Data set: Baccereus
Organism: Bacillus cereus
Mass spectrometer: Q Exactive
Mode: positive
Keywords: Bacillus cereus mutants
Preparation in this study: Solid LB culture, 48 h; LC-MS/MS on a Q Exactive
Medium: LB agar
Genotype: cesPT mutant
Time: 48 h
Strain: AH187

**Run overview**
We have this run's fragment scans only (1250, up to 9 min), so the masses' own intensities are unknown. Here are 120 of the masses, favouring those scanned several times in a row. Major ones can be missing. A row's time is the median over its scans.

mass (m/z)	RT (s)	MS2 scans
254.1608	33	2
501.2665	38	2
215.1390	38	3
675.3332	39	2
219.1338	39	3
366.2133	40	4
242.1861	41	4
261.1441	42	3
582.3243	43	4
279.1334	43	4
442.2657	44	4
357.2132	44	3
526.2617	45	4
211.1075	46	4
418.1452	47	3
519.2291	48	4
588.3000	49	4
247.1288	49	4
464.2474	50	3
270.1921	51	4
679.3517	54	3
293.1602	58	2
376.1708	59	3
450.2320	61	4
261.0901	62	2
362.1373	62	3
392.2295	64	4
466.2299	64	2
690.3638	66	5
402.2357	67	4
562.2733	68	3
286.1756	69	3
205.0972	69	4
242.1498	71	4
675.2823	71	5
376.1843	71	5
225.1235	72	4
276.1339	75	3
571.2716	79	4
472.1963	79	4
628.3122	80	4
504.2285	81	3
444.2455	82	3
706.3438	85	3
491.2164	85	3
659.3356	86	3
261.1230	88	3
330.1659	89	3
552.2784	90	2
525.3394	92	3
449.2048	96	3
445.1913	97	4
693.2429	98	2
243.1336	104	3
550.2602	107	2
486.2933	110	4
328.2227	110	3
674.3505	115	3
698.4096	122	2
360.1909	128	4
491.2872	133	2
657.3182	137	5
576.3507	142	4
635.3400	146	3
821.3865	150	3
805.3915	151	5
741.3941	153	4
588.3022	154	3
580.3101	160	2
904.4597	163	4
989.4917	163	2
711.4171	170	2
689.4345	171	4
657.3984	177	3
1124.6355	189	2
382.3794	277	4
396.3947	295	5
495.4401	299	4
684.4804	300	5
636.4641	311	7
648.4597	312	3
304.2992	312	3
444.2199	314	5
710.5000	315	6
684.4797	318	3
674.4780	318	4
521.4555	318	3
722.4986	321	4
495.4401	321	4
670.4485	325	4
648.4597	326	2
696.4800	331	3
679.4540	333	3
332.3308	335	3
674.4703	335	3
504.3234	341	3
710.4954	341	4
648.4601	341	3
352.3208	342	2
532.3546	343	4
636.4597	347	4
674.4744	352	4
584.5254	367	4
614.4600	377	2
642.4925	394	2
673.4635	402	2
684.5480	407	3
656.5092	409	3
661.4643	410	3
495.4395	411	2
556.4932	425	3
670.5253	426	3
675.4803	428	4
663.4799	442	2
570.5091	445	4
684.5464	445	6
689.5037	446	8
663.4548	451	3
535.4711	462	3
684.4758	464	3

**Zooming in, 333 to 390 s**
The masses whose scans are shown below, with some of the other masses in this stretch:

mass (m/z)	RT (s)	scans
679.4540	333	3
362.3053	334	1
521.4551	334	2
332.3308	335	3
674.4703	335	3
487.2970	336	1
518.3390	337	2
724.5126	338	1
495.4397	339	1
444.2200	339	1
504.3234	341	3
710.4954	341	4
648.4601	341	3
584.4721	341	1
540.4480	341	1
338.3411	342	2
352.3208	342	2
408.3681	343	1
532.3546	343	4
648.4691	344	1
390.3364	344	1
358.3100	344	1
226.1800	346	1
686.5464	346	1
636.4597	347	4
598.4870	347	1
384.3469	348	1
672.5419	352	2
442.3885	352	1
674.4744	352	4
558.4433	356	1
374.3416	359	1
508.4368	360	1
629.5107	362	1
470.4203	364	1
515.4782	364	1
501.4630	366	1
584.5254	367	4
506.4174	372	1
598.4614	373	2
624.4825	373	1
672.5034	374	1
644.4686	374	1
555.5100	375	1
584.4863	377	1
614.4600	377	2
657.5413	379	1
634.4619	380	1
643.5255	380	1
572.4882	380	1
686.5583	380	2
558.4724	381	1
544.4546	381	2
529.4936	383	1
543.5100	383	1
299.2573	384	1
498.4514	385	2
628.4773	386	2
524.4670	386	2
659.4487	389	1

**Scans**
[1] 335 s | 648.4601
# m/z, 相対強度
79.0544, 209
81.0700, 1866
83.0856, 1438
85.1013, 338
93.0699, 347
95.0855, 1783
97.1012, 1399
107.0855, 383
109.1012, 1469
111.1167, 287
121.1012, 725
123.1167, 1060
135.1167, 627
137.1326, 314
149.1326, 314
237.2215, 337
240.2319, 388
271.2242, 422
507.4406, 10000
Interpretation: Lipid: PE 29:1 (C34H66NO8P, [M+H]+).
Annotated peaks: 81.0700 C6H9+; 83.0856 C6H11+; 95.0855 C7H11+; 97.1012 C7H13+; 109.1012 C8H13+; 121.1012 C9H13+; 123.1167 C9H15+; 135.1167 C10H15+; 507.4406 C32H59O4+

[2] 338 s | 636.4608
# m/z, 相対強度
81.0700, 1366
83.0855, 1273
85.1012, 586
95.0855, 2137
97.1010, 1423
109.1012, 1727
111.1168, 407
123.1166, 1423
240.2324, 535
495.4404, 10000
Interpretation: PE 28:0, C33H66NO8P, [M+H]+; phosphatidylethanolamine by its class-specific fragments. Only the total of carbons and double bonds is known.
Annotated peaks: 81.0700 C6H9+; 83.0855 C6H11+; 85.1012 C6H13+; 95.0855 C7H11+; 97.1010 C7H13+; 109.1012 C8H13+; 111.1168 C8H15+; 123.1166 C9H15+; 240.2324 C15H30NO+; 495.4404 C31H59O4+

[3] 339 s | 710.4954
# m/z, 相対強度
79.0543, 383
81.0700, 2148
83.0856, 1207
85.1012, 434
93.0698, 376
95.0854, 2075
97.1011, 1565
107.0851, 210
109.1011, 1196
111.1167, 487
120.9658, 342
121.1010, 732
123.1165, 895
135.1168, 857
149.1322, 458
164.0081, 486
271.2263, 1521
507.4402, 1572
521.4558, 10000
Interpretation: [M+NH4]+ of PG 30:1, C36H69O10P (rule-based lipid annotation). Only the total of carbons and double bonds is known.
Annotated peaks: 81.0700 C6H9+; 83.0856 C6H11+; 85.1012 C6H13+; 95.0854 C7H11+; 97.1011 C7H13+; 109.1011 C8H13+; 111.1167 C8H15+; 121.1010 C9H13+; 123.1165 C9H15+; 135.1168 C10H15+; 149.1322 C11H17+; 271.2263 C16H31O3+; 507.4402 C32H59O4+; 521.4558 C33H61O4+

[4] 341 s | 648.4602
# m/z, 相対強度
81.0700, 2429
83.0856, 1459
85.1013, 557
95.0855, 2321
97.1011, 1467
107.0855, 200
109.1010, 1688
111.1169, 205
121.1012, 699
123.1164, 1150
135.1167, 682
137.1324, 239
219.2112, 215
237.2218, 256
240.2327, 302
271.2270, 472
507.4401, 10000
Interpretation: [M+H]+ of PE 29:1, C34H66NO8P (rule-based lipid annotation).
Annotated peaks: 81.0700 C6H9+; 83.0856 C6H11+; 85.1013 C6H13+; 95.0855 C7H11+; 97.1011 C7H13+; 109.1010 C8H13+; 121.1012 C9H13+; 123.1164 C9H15+; 135.1167 C10H15+; 271.2270 C16H31O3+; 507.4401 C32H59O4+

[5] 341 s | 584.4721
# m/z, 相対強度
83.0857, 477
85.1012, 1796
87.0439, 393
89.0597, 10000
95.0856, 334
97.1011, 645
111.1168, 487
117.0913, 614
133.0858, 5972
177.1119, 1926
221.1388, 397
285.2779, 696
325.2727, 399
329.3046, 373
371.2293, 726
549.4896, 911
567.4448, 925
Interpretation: Tentatively CCCCCCCCCCCCCCOCCOCCOCCOCCOCCOCCOCCOCCO or a related isomer (C30H62O9, [M+NH4]+). Confidence 0.65.
Annotated peaks: 83.0857 C6H11+; 85.1012 C6H13+; 89.0597 C4H9O2+; 97.1011 C7H13+; 111.1168 C8H15+; 117.0913 C6H13O2+; 133.0858 C6H13O3+; 177.1119 C8H17O4+; 285.2779 C18H37O2+; 567.4448 C30H63O9+ loss of NH3

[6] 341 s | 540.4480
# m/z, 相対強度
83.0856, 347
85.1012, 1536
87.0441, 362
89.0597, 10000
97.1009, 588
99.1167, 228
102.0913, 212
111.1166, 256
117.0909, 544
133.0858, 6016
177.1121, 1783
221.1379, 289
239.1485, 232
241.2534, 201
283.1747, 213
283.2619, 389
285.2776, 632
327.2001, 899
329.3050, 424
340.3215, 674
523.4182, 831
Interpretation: Tentatively CCCCCCCCCCCCCCOCCOCCOCCOCCOCCOCCOCCO or a related isomer (C28H58O8, [M+NH4]+). Confidence 0.52. Class: Organooxygen compounds.
Annotated peaks: 85.1012 C6H13+; 97.1009 C7H13+; 117.0909 C6H13O2+; 285.2776 C18H37O2+; 327.2001 C14H31O8+; 523.4182 C28H59O8+ loss of NH3

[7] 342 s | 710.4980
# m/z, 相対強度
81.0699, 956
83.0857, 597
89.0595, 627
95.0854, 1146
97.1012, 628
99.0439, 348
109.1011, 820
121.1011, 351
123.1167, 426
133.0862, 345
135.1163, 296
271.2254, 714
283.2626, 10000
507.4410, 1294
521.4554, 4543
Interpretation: Level 3: PG 30:1 | C36H69O10P | [M+NH4]+.
Annotated peaks: 81.0699 C6H9+; 83.0857 C6H11+; 95.0854 C7H11+; 97.1012 C7H13+; 109.1011 C8H13+; 123.1167 C9H15+; 271.2254 C16H31O3+; 283.2626 C18H35O2+; 507.4410 C32H59O4+; 521.4554 C33H61O4+

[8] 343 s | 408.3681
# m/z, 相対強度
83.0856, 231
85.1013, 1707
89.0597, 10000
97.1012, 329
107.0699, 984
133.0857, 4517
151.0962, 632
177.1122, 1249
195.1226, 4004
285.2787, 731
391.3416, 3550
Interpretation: Tentatively 2-[2-[2-(2-tetradecoxyethoxy)ethoxy]ethoxy]ethanol, CCCCCCCCCCCCCCOCCOCCOCCOCCO or a related isomer (C22H46O5, [M+NH4]+). Confidence 0.69. Class: Organooxygen compounds.
Annotated peaks: 85.1013 C6H13+; 107.0699 C4H11O3+; 151.0962 C6H15O4+; 195.1226 C8H19O5+; 391.3416 C22H47O5+ loss of NH3

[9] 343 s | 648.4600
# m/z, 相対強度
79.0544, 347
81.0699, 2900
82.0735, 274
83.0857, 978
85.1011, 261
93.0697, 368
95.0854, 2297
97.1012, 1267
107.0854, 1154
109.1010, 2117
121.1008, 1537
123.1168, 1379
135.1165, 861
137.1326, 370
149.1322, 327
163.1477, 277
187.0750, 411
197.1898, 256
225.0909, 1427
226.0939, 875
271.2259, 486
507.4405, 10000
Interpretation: Level 3: PE 29:1 | C34H66NO8P | [M+H]+. Only the total of carbons and double bonds is known.
Annotated peaks: 81.0699 C6H9+; 83.0857 C6H11+; 95.0854 C7H11+; 97.1012 C7H13+; 107.0854 C8H11+; 109.1010 C8H13+; 121.1008 C9H13+; 123.1168 C9H15+; 135.1165 C10H15+; 187.0750 C12H11O2+; 225.0909 C15H13O2+; 271.2259 C16H31O3+; 507.4405 C32H59O4+

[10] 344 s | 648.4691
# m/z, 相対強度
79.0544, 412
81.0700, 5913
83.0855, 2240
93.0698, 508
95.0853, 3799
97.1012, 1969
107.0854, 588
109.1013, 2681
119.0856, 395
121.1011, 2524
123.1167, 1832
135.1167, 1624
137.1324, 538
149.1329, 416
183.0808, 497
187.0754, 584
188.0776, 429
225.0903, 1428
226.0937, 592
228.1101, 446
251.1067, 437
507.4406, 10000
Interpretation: Fragments with one fitting formula: 137.1324 C10H17+, 135.1167 C10H15+, 123.1167 C9H15+, 121.1011 C9H13+, 109.1013 C8H13+, 107.0854 C8H11+, 97.1012 C7H13+, 95.0853 C7H11+, 93.0698 C7H9+, 83.0855 C6H11+, 81.0700 C6H9+. Candidate ion formulas, none certain: C34H66NO10+, score 0.39. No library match.

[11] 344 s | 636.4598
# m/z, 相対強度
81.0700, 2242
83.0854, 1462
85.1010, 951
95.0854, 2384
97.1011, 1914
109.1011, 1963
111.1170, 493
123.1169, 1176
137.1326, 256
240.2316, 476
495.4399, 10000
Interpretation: [M+H]+ of PE 28:0, C33H66NO8P (rule-based lipid annotation).
Annotated peaks: 81.0700 C6H9+; 83.0854 C6H11+; 85.1010 C6H13+; 95.0854 C7H11+; 97.1011 C7H13+; 109.1011 C8H13+; 111.1170 C8H15+; 123.1169 C9H15+; 240.2316 C15H30NO+; 495.4399 C31H59O4+

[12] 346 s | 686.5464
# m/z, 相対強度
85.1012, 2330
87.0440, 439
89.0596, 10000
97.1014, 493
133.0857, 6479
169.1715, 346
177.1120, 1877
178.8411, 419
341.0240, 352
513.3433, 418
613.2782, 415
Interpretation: Fragments with one fitting formula: 133.0857 C6H13O3+, 89.0596 C4H9O2+, 85.1012 C6H13+. Formula: undetermined. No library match.

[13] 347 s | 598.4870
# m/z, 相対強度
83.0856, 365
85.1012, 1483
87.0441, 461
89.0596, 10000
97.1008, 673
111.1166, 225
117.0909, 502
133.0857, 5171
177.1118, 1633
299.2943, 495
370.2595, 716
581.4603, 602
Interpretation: Tentatively CCCCCCCCCCCCCCCOCCOCCOCCOCCOCCOCCOCCOCCO or a related isomer (C31H64O9, [M+NH4]+). Confidence 0.68.
Annotated peaks: 85.1012 C6H13+; 87.0441 C4H7O2+; 97.1008 C7H13+; 117.0909 C6H13O2+; 299.2943 C19H39O2+; 581.4603 C31H65O9+ loss of NH3

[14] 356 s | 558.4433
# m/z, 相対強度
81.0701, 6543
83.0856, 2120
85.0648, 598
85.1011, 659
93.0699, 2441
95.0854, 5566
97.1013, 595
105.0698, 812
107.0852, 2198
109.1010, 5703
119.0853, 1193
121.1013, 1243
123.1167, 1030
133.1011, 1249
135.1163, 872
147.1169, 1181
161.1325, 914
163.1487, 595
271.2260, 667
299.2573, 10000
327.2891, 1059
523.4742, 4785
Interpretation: Fragments with one fitting formula: 161.1325 C12H17+, 147.1169 C11H15+, 135.1163 C10H15+, 133.1011 C10H13+, 123.1167 C9H15+, 121.1013 C9H13+, 119.0853 C9H11+, 109.1010 C8H13+, 107.0852 C8H11+, 105.0698 C8H9+, 97.1013 C7H13+, 95.0854 C7H11+, 93.0699 C7H9+, 85.1011 C6H13+, 85.0648 C5H9O+, 83.0856 C6H11+, 81.0701 C6H9+. Formula: undetermined. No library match.

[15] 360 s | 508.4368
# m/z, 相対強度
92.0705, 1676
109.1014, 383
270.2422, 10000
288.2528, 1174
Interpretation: Candidate ion formulas, none certain: C31H58NO4+, score 0.80. Assuming C31H58NO4+: fragment formulas: 288.2528 C16H34NO3+, 270.2422 C16H32NO2+, 92.0705 C3H10NO2+. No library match.

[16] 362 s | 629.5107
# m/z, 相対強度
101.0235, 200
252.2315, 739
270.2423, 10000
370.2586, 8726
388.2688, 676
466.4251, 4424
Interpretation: Candidate ion formulas, none certain: C35H69N2O7+, score 0.51. Assuming C35H69N2O7+: assigned product ions: 466.4251 C29H56NO3+, 388.2688 C20H38NO6+, 370.2586 C20H36NO5+, 270.2423 C16H32NO2+, 252.2315 C16H30NO+. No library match.

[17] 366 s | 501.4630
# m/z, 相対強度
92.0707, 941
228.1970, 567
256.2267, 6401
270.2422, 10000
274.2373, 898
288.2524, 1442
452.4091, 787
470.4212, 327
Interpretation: Tentative composition C29H61N2O4+. Confidence 0.58.
Annotated peaks: 92.0707 C3H10NO2+; 256.2267 C15H30NO2+; 270.2422 C16H32NO2+; 274.2373 C15H32NO3+; 288.2524 C16H34NO3+; 452.4091 C28H54NO3+

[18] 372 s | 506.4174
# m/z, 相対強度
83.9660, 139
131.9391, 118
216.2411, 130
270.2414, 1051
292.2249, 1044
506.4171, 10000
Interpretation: Tentative composition C29H57NNaO4+. Confidence 0.71.
Annotated peaks: 270.2414 C16H32NO2+; 292.2249 C16H31NNaO2+; 506.4171 C29H57NNaO4+ precursor

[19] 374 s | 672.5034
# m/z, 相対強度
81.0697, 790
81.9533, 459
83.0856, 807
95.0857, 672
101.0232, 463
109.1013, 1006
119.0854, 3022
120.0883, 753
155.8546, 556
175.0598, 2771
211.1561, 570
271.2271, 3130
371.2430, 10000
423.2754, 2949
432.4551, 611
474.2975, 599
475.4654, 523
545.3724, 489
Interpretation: Tentative composition C37H70NO9+. Confidence 0.64.
Annotated peaks: 81.0697 C6H9+; 83.0856 C6H11+; 95.0857 C7H11+; 101.0232 C4H5O3+; 109.1013 C8H13+; 119.0854 C9H11+; 175.0598 C7H11O5+; 271.2271 C16H31O3+; 371.2430 C20H35O6+; 432.4551 C30H58N+

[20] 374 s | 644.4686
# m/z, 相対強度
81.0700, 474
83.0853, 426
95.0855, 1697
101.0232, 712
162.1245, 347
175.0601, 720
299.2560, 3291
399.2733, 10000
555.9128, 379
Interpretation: Fragments with one fitting formula: 101.0232 C4H5O3+, 95.0855 C7H11+. Formula: undetermined. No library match.

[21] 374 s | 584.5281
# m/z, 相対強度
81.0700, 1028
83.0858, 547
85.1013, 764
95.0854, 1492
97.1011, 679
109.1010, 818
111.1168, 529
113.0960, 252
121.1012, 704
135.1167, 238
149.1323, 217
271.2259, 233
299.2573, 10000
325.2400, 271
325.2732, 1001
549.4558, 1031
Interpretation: Fragments with one fitting formula: 121.1012 C9H13+, 111.1168 C8H15+, 109.1010 C8H13+, 97.1011 C7H13+, 95.0854 C7H11+, 85.1013 C6H13+, 83.0858 C6H11+, 81.0700 C6H9+. Formula: undetermined. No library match.

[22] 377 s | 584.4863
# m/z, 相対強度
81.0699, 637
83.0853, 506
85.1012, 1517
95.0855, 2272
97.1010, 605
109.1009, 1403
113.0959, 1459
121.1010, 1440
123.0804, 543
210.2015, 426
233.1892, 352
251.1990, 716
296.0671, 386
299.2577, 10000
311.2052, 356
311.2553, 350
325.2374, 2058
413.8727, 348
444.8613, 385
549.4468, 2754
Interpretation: Tentative composition C34H66NO6+. Confidence 0.51.
Annotated peaks: 81.0699 C6H9+; 83.0853 C6H11+; 85.1012 C6H13+; 95.0855 C7H11+; 97.1010 C7H13+; 109.1009 C8H13+; 113.0959 C7H13O+; 121.1010 C9H13+; 123.0804 C8H11O+; 299.2577 C18H35O3+; 325.2374 C19H33O4+

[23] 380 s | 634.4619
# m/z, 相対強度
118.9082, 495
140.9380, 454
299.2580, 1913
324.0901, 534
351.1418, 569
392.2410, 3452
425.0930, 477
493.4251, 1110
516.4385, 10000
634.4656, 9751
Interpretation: Likely formula C35H65NO7 ([M+Na]+, ion C35H65NNaO7+). This ion alone may not settle the call. Confidence 0.86.
Annotated peaks: 299.2580 C18H35O3+; 351.1418 C16H24NaO7+; 392.2410 C20H35NNaO5+; 493.4251 C31H57O4+; 634.4656 C35H65NNaO7+ precursor

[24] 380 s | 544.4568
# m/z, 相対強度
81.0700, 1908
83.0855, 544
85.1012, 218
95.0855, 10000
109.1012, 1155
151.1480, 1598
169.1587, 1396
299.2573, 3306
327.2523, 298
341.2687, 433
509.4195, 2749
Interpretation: Tentative composition C31H62NO6+.
Annotated peaks: 81.0700 C6H9+; 83.0855 C6H11+; 95.0855 C7H11+; 109.1012 C8H13+; 151.1480 C11H19+; 169.1587 C11H21O+; 299.2573 C18H35O3+; 341.2687 C20H37O4+; 509.4195 C31H57O5+ loss of H2O + NH3

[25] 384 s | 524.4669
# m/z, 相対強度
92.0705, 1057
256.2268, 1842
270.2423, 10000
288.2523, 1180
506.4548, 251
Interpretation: Likely formula C32H61NO4 ([M+H]+, ion C32H62NO4+). Confidence 0.75.
Annotated peaks: 92.0705 C3H10NO2+; 256.2268 C15H30NO2+; 270.2423 C16H32NO2+; 288.2523 C16H34NO3+

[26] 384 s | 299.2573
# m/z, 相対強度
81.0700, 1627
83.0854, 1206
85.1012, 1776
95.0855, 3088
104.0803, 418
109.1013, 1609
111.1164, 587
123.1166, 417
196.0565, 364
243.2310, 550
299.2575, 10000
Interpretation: Composition C18H35O3+; not identified further. May be an in-source fragment. Confidence 1.00.
Annotated peaks: 81.0700 C6H9+; 83.0854 C6H11+; 85.1012 C6H13+; 95.0855 C7H11+; 109.1013 C8H13+; 111.1164 C8H15+; 123.1166 C9H15+; 243.2310 C15H31O2+ loss of C3H4O; 299.2575 C18H35O3+ precursor

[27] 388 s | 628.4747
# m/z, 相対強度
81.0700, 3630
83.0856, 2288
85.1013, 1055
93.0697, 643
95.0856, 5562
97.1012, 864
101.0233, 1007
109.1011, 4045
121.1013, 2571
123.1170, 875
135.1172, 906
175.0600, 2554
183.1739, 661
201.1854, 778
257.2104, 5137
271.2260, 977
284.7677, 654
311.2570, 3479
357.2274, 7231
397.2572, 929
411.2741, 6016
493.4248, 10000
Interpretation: Likely formula C35H62O8 ([M+NH4]+, ion C35H66NO8+). Confidence 0.94.
Annotated peaks: 81.0700 C6H9+; 83.0856 C6H11+; 85.1013 C6H13+; 93.0697 C7H9+; 95.0856 C7H11+; 97.1012 C7H13+; 101.0233 C4H5O3+; 109.1011 C8H13+; 121.1013 C9H13+; 123.1170 C9H15+; 135.1172 C10H15+; 175.0600 C7H11O5+; 183.1739 C12H23O+; 201.1854 C12H25O2+; 257.2104 C15H29O3+; 271.2260 C16H31O3+; 311.2570 C19H35O3+; 357.2274 C19H33O6+; 397.2572 C22H37O6+; 411.2741 C23H39O6+; 493.4248 C31H57O4+

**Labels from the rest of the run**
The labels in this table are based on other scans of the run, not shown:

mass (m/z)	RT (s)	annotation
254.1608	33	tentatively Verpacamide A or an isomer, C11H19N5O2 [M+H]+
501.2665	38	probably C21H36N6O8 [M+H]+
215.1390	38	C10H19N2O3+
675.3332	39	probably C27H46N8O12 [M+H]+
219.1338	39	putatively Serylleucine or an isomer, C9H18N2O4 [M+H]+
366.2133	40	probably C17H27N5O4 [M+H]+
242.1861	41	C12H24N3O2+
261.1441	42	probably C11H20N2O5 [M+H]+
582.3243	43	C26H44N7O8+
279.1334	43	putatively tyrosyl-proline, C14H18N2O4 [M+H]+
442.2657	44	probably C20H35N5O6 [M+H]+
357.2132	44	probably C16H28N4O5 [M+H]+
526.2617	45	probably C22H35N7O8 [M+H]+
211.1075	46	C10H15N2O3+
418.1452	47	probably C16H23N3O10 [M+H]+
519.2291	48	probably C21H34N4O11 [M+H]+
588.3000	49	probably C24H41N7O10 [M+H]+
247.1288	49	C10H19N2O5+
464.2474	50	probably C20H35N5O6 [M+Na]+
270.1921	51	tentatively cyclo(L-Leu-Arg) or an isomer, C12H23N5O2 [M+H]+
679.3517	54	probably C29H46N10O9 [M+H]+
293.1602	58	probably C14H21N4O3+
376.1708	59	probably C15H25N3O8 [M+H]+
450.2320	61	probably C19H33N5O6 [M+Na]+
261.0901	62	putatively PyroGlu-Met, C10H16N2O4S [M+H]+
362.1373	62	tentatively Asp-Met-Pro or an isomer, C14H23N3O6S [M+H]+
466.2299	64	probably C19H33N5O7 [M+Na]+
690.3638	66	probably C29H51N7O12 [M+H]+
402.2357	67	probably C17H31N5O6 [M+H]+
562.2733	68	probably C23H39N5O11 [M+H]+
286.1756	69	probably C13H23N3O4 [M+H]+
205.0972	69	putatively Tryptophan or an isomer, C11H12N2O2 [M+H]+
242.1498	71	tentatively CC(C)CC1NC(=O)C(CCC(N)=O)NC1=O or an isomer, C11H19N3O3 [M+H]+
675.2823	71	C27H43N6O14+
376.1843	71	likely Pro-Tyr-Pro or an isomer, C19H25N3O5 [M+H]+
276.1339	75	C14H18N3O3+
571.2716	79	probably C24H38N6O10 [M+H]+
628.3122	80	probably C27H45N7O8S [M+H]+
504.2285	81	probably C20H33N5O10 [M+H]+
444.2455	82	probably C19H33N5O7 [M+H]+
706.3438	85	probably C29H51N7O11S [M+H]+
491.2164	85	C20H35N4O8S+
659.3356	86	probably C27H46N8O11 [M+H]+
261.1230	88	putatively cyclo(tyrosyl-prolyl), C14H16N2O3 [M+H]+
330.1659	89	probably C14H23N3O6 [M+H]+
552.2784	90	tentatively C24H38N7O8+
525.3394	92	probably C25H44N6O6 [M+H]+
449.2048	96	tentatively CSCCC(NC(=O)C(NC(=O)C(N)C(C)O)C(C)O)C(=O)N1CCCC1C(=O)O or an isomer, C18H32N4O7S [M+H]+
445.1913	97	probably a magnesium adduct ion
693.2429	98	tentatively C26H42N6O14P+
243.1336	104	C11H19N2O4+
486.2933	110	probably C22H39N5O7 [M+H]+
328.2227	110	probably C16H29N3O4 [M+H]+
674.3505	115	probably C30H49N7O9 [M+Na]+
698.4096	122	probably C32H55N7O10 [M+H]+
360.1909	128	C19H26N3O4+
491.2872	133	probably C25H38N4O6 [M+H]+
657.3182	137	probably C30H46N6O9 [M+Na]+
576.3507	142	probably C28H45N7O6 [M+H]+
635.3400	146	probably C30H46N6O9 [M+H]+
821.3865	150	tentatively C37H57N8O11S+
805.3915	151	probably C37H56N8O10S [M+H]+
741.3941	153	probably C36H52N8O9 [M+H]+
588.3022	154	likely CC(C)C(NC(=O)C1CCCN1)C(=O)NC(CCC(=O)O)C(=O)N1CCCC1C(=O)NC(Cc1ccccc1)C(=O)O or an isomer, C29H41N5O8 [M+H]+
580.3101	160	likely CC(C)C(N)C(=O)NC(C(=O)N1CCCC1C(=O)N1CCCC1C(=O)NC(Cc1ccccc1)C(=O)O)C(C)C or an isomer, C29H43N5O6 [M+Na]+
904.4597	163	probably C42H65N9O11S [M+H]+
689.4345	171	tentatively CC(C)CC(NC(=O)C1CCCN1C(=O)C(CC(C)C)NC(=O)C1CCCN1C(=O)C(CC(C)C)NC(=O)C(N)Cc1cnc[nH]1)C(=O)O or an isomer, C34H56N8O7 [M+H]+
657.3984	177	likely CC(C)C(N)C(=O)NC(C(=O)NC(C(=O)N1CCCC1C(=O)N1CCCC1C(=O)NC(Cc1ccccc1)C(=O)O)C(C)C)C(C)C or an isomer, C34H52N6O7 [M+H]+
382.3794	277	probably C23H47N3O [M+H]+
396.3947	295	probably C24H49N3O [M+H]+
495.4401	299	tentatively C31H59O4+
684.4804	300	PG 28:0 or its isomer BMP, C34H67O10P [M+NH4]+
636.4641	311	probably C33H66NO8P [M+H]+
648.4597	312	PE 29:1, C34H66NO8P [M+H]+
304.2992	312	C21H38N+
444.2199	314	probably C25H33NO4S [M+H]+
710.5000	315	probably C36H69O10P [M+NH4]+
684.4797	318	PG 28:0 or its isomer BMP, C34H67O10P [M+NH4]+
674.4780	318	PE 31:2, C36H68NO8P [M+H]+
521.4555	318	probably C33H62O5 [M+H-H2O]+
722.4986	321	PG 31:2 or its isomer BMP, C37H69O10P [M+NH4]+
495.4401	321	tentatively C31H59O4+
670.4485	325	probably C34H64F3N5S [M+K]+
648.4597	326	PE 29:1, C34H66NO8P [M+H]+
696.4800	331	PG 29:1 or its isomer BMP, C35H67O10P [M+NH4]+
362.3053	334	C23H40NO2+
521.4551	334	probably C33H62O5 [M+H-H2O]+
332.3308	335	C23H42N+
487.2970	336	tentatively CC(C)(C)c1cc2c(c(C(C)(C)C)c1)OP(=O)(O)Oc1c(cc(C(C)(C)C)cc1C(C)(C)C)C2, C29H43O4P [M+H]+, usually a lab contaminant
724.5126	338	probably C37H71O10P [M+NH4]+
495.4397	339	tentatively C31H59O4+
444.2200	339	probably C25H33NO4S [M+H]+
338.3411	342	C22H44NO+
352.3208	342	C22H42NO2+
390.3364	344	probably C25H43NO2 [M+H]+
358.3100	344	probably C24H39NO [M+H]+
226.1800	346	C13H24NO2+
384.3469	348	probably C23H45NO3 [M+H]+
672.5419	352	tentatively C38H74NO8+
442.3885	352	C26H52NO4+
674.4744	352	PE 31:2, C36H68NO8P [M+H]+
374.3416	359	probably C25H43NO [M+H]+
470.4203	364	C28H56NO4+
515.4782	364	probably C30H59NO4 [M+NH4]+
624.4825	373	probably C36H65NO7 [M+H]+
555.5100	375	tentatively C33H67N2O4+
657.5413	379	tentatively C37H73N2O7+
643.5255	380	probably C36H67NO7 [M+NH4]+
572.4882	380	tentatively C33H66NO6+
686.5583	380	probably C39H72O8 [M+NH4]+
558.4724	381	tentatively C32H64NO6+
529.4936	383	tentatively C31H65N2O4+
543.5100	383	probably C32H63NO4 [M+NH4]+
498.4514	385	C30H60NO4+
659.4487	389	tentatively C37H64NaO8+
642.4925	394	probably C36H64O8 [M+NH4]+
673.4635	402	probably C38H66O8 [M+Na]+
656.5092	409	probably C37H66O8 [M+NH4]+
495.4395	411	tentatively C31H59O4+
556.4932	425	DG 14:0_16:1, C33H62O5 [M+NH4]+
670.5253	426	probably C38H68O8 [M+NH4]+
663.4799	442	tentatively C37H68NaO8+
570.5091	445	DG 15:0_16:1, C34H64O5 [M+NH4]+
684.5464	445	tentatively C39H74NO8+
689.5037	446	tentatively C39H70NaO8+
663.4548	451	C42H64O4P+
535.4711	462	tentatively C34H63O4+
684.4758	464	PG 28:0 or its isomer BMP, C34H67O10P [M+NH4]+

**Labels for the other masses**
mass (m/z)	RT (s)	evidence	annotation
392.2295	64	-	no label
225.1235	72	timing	probably [M+H-NH3]+ of the molecule that gives 242.1498 (tentatively CC(C)CC1NC(=O)C(CCC(N)=O)NC1=O or an isomer)
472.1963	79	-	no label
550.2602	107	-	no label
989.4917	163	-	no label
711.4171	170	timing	probably [M+Na]+ of the molecule that gives 689.4345 (C34H56N8O7)
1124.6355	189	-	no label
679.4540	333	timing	probably [M+H]+ of the molecule that gives 696.4800 (PG 29:1 or its isomer BMP)
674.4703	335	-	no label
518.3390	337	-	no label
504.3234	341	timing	probably [M+NH4]+ of the molecule that gives 487.2970 (C29H43O4P), usually a lab contaminant
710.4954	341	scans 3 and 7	PG 30:1 or its isomer BMP, C36H69O10P [M+NH4]+
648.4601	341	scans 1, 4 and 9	PE 29:1, C34H66NO8P [M+H]+
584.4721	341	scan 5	tentatively CCCCCCCCCCCCCCOCCOCCOCCOCCOCCOCCOCCOCCO or an isomer, C30H62O9 [M+NH4]+, usually a lab contaminant
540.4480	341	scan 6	tentatively CCCCCCCCCCCCCCOCCOCCOCCOCCOCCOCCOCCO or an isomer, C28H58O8 [M+NH4]+, usually a lab contaminant
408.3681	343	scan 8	tentatively 2-[2-[2-(2-tetradecoxyethoxy)ethoxy]ethoxy]ethanol or an isomer, C22H46O5 [M+NH4]+, usually a lab contaminant
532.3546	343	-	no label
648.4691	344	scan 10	no label
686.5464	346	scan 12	no label
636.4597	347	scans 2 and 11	PE 28:0, C33H66NO8P [M+H]+
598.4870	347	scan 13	tentatively CCCCCCCCCCCCCCCOCCOCCOCCOCCOCCOCCOCCOCCO or an isomer, C31H64O9 [M+NH4]+, usually a lab contaminant
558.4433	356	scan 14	no label
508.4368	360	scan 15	no label
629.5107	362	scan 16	no label
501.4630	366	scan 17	tentatively C29H61N2O4+
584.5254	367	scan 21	no label
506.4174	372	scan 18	tentatively C29H57NNaO4+
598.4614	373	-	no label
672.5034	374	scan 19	tentatively C37H70NO9+
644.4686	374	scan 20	no label
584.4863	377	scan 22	tentatively C34H66NO6+
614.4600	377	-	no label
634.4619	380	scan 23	probably C35H65NO7 [M+Na]+
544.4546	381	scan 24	tentatively C31H62NO6+
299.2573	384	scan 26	C18H35O3+
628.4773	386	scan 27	probably C35H62O8 [M+NH4]+
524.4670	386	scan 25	probably C32H61NO4 [M+H]+
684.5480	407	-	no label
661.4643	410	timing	probably [M+Na]+ of the molecule that gives 656.5092 (C37H66O8)
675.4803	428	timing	probably [M+Na]+ of the molecule that gives 670.5253 (C38H68O8)

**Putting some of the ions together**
- At 71 s, 2 masses probably come from one molecule, tentatively CC(C)CC1NC(=O)C(CCC(N)=O)NC1=O or an isomer (C11H19N3O3): 242.1498 [M+H]+ and 225.1235 [M+H-NH3]+.
- At 171 s, 2 masses probably come from one molecule, tentatively CC(C)CC(NC(=O)C1CCCN1C(=O)C(CC(C)C)NC(=O)C1CCCN1C(=O)C(CC(C)C)NC(=O)C(N)Cc1cnc[nH]1)C(=O)O or an isomer (C34H56N8O7): 689.4345 [M+H]+ and 711.4171 [M+Na]+.
- At 331 s, 2 masses probably come from one molecule, PG 29:1 or its isomer BMP (C35H67O10P): 696.4800 [M+NH4]+ and 679.4540 [M+H]+.
- At 336 s, 2 masses probably come from one molecule, tentatively CC(C)(C)c1cc2c(c(C(C)(C)C)c1)OP(=O)(O)Oc1c(cc(C(C)(C)C)cc1C(C)(C)C)C2 (C29H43O4P), usually a lab contaminant: 487.2970 [M+H]+ and 504.3234 [M+NH4]+.
- At 409 s, 2 masses probably come from one molecule, C37H66O8: 656.5092 [M+NH4]+ and 661.4643 [M+Na]+.
- At 426 s, 2 masses probably come from one molecule, C38H68O8: 670.5253 [M+NH4]+ and 675.4803 [M+Na]+.